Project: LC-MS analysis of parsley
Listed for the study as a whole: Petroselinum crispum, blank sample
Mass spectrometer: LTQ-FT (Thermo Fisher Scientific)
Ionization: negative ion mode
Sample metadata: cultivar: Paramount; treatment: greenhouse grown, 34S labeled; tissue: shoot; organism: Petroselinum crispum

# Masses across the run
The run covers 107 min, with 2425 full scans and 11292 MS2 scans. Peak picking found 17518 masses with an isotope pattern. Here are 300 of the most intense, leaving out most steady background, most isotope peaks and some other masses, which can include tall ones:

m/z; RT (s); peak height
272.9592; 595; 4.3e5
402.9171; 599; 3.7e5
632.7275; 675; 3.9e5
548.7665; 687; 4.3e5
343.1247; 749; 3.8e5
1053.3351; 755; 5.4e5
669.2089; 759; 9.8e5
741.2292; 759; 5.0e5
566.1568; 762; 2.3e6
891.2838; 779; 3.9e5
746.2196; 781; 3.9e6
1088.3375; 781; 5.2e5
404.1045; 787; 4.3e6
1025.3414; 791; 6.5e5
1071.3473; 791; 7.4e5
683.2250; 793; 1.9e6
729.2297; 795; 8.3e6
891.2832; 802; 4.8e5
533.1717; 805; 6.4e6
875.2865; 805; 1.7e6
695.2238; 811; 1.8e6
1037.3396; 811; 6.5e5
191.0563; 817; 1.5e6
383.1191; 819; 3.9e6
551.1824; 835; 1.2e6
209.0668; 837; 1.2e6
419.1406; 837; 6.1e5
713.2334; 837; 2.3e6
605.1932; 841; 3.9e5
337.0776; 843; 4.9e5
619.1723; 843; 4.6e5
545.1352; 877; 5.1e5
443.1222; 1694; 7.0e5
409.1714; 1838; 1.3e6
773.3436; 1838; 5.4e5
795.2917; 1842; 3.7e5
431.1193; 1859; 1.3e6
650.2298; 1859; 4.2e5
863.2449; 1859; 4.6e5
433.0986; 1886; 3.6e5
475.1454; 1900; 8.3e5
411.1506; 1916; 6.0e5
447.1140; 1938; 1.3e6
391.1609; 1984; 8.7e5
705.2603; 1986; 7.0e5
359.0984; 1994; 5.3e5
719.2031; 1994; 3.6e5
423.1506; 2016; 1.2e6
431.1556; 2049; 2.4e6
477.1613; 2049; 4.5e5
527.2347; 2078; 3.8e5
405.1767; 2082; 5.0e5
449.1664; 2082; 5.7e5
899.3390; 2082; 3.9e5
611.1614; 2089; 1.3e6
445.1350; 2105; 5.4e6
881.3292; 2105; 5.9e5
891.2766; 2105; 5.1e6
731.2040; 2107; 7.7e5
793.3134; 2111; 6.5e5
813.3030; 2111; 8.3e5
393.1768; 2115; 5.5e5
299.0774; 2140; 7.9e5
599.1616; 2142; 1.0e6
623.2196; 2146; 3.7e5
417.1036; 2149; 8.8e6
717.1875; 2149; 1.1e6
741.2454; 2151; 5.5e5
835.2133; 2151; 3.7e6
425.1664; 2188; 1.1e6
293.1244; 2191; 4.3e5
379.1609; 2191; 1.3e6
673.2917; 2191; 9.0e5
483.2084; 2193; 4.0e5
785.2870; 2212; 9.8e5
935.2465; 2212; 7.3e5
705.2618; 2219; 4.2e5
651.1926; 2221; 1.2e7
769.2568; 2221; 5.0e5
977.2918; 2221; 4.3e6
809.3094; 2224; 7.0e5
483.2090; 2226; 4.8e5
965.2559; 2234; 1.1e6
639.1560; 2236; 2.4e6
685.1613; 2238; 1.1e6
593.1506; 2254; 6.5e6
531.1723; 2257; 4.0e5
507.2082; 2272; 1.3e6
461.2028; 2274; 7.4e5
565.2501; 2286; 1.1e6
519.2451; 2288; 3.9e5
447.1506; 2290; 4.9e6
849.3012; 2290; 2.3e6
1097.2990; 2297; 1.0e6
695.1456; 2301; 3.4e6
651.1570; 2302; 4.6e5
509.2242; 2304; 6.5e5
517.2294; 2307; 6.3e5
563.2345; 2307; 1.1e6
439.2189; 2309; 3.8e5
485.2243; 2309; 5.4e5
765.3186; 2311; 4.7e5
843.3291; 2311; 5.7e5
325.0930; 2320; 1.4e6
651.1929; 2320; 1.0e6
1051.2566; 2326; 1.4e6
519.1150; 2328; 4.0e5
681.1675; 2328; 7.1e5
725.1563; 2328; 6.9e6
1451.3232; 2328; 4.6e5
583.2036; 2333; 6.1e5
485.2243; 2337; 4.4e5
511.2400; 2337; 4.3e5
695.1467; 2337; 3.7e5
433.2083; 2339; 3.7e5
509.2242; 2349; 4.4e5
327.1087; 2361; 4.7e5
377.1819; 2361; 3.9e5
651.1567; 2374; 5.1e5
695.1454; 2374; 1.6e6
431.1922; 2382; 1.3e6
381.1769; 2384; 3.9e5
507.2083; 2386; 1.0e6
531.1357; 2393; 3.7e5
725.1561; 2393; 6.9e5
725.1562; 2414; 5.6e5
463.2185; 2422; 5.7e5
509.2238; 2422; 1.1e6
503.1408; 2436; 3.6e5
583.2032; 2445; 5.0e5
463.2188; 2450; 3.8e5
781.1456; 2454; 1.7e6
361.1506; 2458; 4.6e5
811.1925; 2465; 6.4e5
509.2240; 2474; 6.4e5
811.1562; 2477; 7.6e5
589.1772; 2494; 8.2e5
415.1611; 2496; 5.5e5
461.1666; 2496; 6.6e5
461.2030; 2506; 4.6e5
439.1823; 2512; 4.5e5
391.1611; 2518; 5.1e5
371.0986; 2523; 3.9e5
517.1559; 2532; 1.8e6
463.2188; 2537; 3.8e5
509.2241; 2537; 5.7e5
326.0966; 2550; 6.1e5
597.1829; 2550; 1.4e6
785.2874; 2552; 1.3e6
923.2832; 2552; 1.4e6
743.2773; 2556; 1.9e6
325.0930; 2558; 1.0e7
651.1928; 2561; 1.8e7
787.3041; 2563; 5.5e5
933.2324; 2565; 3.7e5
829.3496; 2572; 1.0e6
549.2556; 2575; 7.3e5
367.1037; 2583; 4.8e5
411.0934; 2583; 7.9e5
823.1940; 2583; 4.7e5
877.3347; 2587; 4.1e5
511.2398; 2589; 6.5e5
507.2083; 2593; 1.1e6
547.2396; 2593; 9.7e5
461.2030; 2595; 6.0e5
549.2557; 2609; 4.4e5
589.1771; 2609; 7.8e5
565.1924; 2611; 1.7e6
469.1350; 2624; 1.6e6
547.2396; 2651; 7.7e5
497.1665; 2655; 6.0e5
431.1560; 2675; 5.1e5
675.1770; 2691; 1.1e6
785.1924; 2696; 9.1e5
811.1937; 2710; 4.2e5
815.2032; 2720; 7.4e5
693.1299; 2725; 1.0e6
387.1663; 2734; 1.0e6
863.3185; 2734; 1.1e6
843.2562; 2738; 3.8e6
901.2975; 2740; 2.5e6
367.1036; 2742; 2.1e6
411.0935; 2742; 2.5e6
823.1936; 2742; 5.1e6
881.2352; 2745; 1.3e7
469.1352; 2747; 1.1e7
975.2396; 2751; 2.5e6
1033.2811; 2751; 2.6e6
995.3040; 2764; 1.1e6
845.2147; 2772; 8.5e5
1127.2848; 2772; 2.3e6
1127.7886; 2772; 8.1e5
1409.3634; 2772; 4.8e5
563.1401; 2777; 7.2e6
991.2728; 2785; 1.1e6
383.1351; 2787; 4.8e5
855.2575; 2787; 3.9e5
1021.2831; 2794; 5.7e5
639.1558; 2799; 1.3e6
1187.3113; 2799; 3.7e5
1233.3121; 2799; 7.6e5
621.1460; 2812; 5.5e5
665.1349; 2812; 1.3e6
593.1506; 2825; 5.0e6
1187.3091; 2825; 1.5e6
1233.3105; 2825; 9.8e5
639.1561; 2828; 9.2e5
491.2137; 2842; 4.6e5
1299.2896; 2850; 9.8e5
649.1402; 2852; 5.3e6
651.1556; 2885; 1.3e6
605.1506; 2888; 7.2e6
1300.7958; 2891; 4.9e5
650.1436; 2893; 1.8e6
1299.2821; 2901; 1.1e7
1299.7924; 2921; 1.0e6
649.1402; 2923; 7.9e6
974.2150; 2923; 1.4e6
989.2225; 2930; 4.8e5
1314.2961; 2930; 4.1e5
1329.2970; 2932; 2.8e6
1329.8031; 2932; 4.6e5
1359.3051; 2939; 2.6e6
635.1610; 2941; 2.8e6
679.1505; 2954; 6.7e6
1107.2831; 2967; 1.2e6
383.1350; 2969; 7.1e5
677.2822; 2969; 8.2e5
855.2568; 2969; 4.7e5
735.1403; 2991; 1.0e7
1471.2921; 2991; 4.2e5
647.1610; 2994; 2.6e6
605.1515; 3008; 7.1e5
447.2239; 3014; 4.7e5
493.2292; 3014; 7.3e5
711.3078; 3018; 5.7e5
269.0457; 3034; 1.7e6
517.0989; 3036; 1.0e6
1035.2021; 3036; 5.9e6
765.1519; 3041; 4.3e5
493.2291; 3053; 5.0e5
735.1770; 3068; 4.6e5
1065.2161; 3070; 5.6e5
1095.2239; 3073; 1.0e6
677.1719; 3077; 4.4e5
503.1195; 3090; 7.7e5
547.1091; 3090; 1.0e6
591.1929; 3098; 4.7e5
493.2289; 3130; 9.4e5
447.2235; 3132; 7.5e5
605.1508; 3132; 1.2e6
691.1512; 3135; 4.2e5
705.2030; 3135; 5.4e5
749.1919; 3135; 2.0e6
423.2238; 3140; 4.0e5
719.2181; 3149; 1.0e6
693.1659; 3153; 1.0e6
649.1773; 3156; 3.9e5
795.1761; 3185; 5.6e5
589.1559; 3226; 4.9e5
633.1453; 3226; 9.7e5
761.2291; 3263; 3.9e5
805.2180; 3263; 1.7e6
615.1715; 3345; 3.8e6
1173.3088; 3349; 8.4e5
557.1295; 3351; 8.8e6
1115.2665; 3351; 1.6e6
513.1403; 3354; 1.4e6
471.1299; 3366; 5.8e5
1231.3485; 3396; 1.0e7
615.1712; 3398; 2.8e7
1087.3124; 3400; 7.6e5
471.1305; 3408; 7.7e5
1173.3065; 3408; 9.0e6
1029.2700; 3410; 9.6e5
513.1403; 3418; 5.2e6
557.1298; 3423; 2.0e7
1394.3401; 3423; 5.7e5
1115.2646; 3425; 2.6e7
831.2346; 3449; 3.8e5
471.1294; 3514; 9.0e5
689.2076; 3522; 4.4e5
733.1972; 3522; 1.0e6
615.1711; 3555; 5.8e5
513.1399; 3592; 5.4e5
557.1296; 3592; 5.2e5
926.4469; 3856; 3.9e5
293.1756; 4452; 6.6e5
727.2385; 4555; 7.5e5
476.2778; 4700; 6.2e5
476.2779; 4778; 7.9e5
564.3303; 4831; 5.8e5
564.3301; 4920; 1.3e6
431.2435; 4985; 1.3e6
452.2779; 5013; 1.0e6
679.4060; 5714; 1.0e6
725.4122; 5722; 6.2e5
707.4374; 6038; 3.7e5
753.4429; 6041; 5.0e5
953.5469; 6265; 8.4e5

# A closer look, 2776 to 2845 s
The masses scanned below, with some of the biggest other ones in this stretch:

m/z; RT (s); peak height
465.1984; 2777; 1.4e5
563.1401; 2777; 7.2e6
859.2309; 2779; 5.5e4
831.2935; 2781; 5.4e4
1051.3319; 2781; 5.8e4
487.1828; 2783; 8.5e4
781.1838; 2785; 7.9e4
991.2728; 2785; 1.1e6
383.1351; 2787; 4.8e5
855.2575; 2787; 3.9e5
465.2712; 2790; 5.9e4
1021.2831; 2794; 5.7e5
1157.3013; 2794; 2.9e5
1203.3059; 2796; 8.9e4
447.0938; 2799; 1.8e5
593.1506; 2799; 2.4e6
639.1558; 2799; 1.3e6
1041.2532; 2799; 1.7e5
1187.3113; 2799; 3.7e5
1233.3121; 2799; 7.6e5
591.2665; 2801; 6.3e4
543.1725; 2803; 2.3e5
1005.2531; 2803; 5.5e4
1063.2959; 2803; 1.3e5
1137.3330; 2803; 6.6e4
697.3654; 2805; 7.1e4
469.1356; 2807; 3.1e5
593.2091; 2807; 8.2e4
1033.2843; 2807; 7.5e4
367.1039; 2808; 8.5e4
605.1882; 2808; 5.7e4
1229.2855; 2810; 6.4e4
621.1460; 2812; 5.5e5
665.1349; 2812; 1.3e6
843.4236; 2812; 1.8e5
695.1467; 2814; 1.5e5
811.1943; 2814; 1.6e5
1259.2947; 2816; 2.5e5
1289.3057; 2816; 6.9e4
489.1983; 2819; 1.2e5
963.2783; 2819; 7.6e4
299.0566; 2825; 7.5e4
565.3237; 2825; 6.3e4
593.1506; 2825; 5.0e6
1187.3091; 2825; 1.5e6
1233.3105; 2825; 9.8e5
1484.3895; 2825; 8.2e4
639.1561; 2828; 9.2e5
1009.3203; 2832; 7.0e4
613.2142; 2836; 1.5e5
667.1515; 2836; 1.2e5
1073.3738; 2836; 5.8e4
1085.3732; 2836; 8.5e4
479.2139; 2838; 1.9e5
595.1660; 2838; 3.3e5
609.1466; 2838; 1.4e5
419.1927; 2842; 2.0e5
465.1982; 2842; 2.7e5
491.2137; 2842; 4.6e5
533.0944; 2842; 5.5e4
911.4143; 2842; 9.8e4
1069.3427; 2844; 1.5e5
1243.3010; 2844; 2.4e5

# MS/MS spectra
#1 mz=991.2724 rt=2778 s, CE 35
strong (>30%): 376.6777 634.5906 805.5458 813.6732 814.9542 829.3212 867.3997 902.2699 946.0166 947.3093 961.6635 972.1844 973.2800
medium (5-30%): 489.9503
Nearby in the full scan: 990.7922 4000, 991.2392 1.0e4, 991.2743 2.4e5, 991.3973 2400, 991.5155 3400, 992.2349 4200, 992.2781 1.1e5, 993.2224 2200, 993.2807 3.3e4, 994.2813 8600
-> C45H51O25-; most likely C43H48O23 as [M+CH3COO]-. No structure assigned. Some main peaks are unassigned, so the spectrum may be mixed.

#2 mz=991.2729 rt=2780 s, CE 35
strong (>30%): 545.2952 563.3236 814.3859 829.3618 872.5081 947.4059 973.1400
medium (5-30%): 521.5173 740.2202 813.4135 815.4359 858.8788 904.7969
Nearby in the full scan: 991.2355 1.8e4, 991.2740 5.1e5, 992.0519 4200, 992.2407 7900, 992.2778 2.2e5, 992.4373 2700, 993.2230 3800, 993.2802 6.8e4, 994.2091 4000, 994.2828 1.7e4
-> C45H51O25-; most likely C43H48O23 as [M+CH3COO]-. No structure assigned. Some main peaks are unassigned, so the spectrum may be mixed.

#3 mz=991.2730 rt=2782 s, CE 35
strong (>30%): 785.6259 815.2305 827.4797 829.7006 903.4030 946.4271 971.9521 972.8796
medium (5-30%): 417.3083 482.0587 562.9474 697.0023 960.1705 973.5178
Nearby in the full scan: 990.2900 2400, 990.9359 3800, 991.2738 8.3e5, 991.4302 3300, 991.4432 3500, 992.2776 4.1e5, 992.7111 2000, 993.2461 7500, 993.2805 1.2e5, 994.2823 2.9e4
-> Ion formula probably C45H51O25-. This scan alone may not settle the call. Some main peaks are unassigned, so the spectrum may be mixed.

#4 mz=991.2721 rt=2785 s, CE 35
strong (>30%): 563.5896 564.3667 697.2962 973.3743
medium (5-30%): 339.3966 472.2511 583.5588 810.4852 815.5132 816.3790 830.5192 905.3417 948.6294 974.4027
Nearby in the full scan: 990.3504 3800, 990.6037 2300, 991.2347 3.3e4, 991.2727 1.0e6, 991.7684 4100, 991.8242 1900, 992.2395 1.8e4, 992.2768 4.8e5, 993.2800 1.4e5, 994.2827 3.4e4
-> Ion formula probably C45H51O25-. Some main peaks are unassigned, so the spectrum may be mixed.

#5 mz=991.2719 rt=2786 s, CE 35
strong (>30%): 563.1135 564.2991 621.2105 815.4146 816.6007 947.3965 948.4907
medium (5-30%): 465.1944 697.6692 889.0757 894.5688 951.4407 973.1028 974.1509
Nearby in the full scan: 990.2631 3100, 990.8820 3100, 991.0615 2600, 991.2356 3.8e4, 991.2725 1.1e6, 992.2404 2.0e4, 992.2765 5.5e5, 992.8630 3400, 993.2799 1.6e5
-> Ion formula probably C45H51O25-. This scan alone may not settle the call. Some main peaks are unassigned, so the spectrum may be mixed.

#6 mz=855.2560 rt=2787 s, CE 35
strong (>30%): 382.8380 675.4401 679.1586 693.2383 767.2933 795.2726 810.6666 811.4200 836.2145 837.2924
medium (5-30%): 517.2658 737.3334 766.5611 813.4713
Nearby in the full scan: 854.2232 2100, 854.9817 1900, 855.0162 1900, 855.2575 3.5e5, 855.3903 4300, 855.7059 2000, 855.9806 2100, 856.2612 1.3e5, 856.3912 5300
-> Ion formula probably C38H47O22-. Some main peaks are unassigned, so the spectrum may be mixed.

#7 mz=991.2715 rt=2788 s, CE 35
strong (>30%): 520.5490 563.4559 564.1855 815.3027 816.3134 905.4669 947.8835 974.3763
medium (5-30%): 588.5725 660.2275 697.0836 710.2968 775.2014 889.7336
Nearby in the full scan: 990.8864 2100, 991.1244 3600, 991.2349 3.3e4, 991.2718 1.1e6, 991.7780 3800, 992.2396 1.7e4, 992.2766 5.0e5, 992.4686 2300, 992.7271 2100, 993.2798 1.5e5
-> Ion formula probably C45H51O25-. This scan alone may not settle the call. Some main peaks are unassigned, so the spectrum may be mixed.

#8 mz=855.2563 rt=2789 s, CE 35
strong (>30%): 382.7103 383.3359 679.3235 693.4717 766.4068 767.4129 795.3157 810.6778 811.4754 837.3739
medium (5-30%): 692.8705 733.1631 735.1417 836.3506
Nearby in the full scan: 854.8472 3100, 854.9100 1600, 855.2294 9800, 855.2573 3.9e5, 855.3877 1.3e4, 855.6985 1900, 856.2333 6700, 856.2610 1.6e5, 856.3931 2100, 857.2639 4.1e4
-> Ion formula probably C38H47O22-. This scan alone may not settle the call. Some main peaks are unassigned, so the spectrum may be mixed.

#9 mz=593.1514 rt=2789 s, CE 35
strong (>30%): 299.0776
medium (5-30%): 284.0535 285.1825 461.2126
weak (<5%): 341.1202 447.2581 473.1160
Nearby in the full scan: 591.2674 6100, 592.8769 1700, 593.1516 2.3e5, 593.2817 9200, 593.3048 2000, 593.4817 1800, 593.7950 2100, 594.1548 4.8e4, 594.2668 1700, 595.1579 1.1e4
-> Ion formula C27H29O15-; adduct and structure open. Estimated probability 0.91.

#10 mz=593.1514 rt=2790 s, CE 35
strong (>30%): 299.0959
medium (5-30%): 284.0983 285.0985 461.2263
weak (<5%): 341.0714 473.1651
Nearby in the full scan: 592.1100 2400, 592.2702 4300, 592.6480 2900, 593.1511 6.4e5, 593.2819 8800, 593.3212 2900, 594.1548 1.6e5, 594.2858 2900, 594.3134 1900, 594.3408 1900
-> Ion formula probably C27H29O15-. This scan alone may not settle the call.

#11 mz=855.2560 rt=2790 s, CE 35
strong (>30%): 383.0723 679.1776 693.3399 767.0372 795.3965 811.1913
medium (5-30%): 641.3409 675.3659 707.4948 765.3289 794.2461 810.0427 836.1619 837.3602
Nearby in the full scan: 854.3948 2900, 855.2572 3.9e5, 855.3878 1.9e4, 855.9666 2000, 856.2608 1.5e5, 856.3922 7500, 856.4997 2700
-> Ion formula probably C38H47O22-. Some main peaks are unassigned, so the spectrum may be mixed.

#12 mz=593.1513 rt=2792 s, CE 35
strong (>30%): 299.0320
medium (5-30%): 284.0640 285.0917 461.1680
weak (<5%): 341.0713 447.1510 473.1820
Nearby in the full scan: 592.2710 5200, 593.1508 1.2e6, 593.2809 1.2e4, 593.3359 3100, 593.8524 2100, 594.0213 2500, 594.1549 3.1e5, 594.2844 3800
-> Ion formula probably C27H29O15-. This scan alone may not settle the call. Some main peaks are unassigned, so the spectrum may be mixed.

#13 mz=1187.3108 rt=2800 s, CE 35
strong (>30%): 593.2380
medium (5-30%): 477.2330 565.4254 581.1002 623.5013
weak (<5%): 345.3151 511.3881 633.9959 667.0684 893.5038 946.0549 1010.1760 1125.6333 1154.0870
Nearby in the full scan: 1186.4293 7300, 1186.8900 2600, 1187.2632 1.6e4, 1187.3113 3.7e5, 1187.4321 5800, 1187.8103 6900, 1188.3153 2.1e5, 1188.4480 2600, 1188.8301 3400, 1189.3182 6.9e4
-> Appears at about the same time as scan 9, and the two masses fit one molecule, C27H30O15, as [M-H]- there and [2M-H]- here. The ion is then C54H59O30-.

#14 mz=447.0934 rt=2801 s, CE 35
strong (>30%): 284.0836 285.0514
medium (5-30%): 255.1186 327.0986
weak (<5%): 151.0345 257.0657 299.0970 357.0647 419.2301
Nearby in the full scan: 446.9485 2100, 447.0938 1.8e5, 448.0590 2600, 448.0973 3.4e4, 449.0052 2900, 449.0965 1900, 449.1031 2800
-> C21H19O11-; most likely C21H20O11 as [M-H]-. No structure assigned. Estimated probability 0.86. Class: Flavonoids. This scan alone may not settle the call.
Chance of each structure for C21H20O11 [M-H]-: 24% Cyanidin 3-Galactoside, [O-]c1cc(-c2[o+]c3cc(O)cc(O)c3cc2OC2OC(CO)C(O)C(O)C2O)ccc1O | 4% Luteolin-7-glucoside, O=c1cc(-c2ccc(O)c(O)c2)oc2cc(OC3OC(CO)C(O)C(O)C3O)cc(O)c12 | 4% Kaempferol-3-O-glucoside, O=c1c(OC2OC(CO)C(O)C(O)C2O)c(-c2ccc(O)cc2)oc2cc(O)cc(O)c12 | 68% other

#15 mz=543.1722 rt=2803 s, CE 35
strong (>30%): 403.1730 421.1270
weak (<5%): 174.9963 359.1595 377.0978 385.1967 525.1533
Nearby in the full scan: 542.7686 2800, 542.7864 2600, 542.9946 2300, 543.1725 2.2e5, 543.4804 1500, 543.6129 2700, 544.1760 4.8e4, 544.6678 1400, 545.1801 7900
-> Ion formula probably C24H31O14-. This scan alone may not settle the call. Some main peaks are unassigned, so the spectrum may be mixed.

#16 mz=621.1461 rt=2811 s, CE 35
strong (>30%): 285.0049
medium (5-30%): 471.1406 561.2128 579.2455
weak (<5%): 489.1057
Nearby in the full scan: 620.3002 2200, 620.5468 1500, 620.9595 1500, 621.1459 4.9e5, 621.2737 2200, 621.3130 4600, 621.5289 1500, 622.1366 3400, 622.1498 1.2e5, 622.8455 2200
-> Ion formula probably C28H29O16-. Estimated probability 0.89.

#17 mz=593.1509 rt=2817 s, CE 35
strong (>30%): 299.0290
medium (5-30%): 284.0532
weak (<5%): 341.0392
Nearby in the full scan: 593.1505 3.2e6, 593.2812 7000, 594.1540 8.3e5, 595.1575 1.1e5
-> Ion formula probably C27H29O15-. This scan alone may not settle the call. Some main peaks are unassigned, so the spectrum may be mixed.

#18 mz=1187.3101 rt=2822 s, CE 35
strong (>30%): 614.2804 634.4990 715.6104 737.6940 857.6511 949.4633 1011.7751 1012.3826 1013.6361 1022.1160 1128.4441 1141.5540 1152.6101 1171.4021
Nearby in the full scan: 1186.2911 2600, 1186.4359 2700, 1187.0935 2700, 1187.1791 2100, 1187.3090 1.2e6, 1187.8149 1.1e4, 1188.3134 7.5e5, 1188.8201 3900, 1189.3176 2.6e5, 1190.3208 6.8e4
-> Ion formula probably C54H59O30-. Some main peaks are unassigned, so the spectrum may be mixed.

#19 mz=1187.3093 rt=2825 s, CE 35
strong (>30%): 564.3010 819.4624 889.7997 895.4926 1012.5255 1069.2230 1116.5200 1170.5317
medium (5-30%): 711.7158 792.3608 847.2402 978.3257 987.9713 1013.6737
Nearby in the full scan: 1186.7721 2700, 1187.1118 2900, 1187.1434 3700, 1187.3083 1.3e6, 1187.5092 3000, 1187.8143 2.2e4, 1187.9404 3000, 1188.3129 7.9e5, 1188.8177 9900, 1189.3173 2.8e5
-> Ion formula probably C54H59O30-. Some main peaks are unassigned, so the spectrum may be mixed.

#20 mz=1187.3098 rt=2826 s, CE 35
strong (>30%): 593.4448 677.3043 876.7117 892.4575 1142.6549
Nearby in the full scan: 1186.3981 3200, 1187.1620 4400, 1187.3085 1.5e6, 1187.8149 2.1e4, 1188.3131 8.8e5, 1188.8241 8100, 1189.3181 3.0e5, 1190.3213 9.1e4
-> Ion formula C54H59O30-; adduct and structure open. Some main peaks are unassigned, so the spectrum may be mixed.

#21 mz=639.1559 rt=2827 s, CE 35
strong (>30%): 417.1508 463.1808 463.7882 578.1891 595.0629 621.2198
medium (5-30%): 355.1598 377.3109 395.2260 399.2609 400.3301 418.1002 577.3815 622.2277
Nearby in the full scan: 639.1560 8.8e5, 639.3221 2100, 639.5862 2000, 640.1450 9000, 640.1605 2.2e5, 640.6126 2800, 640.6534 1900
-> Ion formula probably C28H31O17-. This scan alone may not settle the call. Some main peaks are unassigned, so the spectrum may be mixed.

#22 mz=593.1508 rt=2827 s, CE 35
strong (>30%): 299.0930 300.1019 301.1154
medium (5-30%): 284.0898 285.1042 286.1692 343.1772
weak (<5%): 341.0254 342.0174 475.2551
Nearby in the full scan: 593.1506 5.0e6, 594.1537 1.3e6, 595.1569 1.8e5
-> Ion formula probably C27H29O15-. This scan alone may not settle the call.

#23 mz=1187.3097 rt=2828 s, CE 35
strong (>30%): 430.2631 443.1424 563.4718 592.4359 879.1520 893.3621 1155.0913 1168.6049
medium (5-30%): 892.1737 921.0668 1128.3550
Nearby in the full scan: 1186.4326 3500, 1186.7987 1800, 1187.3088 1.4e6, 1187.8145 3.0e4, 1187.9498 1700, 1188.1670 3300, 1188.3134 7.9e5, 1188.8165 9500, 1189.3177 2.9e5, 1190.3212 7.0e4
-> Ion formula probably C54H59O30-. Some main peaks are unassigned, so the spectrum may be mixed.

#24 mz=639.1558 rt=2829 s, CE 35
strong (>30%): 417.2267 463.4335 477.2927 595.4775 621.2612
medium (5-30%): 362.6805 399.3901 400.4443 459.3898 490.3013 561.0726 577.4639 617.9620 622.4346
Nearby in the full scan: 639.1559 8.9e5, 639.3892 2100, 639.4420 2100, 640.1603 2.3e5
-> Ion formula probably C28H31O17-. Some main peaks are unassigned, so the spectrum may be mixed.

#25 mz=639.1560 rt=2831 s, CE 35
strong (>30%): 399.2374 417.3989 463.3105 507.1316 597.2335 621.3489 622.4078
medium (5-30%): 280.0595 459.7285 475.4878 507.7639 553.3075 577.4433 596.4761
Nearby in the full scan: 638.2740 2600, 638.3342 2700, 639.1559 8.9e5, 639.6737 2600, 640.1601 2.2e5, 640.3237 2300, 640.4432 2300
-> Ion formula probably C28H31O17-. Some main peaks are unassigned, so the spectrum may be mixed.

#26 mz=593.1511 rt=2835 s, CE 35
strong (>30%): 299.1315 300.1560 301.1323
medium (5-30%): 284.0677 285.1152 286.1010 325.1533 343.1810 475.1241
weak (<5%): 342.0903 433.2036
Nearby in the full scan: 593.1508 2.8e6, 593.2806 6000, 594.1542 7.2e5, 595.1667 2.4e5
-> Ion formula probably C27H29O15-. This scan alone may not settle the call.

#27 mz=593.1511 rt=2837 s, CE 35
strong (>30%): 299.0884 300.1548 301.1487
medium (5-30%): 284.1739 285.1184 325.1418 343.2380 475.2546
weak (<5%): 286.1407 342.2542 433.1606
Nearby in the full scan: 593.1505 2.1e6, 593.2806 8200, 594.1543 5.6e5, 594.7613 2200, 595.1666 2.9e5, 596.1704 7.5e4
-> Ion formula probably C27H29O15-. This scan alone may not settle the call.

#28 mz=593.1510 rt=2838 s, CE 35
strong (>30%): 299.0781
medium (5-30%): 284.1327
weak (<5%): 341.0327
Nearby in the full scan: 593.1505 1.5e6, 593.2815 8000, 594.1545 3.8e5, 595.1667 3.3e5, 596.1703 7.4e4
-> Ion formula probably C27H29O15-. This scan alone may not settle the call. Estimated probability 0.90.

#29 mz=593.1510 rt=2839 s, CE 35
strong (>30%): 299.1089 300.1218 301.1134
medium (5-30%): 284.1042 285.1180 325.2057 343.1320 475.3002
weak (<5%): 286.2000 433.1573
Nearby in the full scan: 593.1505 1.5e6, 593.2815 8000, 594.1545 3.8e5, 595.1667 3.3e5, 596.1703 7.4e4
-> Ion formula C27H29O15-; adduct and structure open.

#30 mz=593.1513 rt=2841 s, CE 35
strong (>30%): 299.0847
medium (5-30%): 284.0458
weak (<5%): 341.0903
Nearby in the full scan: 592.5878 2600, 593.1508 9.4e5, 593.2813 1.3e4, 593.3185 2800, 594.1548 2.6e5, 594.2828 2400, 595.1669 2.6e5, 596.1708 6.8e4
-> Ion formula probably C27H29O15-. This scan alone may not settle the call.

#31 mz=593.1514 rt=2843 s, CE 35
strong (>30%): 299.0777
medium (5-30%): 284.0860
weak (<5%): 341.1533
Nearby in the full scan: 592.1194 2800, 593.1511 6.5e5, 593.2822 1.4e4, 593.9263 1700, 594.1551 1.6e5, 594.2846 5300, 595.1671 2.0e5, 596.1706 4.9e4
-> Assigned product ions: 341.1533 C24H21O2-, 299.0777 C13H15O8-. Ion formula C27H29O15-; adduct and structure open. Estimated probability 0.96.

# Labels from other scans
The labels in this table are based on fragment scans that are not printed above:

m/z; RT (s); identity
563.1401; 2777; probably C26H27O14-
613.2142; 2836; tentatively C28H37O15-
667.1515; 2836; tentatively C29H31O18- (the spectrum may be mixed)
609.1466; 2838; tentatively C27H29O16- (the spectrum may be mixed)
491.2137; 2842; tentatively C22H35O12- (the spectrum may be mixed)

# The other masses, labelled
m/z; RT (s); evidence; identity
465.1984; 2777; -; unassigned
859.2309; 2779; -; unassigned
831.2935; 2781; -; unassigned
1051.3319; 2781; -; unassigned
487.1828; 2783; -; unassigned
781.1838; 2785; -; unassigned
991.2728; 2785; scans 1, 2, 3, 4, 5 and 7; probably C43H48O23 [M+CH3COO]- (the spectrum may be mixed)
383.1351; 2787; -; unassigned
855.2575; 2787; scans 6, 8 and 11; tentatively C38H47O22- (the spectrum may be mixed)
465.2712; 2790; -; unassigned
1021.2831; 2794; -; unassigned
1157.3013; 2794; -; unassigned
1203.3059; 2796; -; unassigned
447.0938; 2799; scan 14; probably C21H20O11 [M-H]-
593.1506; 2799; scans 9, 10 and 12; C27H29O15-, which with 639.1558 and 1187.3113 fits [M-H]- of C27H30O15
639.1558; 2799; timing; probably [M+HCOO]- of the molecule that gives 593.1506 (C27H30O15)
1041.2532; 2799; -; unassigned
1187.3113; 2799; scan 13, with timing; probably [2M-H]- of the molecule that gives 593.1506 (C27H30O15)
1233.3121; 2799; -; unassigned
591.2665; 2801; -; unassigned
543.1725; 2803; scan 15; tentatively C24H31O14- (the spectrum may be mixed)
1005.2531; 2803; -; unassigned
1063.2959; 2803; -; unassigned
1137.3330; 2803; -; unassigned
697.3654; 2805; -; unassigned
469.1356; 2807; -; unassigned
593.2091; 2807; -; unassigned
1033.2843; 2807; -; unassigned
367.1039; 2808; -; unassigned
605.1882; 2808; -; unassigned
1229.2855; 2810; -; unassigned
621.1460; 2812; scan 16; tentatively C28H29O16-
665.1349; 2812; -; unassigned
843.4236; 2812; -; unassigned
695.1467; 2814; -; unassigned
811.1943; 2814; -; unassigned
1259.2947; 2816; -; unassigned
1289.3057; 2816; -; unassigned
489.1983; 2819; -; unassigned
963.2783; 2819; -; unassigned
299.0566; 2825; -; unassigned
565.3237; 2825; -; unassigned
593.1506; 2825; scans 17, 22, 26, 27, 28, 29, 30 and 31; tentatively C27H29O15- (the spectrum may be mixed)
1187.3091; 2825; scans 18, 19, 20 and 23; tentatively C54H59O30- (the spectrum may be mixed)
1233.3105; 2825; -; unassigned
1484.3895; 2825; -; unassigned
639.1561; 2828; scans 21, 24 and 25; tentatively C28H31O17- (the spectrum may be mixed)
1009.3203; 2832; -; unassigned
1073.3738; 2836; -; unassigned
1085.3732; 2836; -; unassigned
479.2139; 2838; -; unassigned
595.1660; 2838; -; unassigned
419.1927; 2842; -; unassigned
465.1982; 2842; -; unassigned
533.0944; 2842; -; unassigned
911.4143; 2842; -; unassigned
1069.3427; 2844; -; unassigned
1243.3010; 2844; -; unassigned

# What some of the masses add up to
- At 2799 s, 3 masses probably come from one molecule, C27H30O15: 593.1506 [M-H]-, 639.1558 [M+HCOO]- and 1187.3113 [2M-H]-.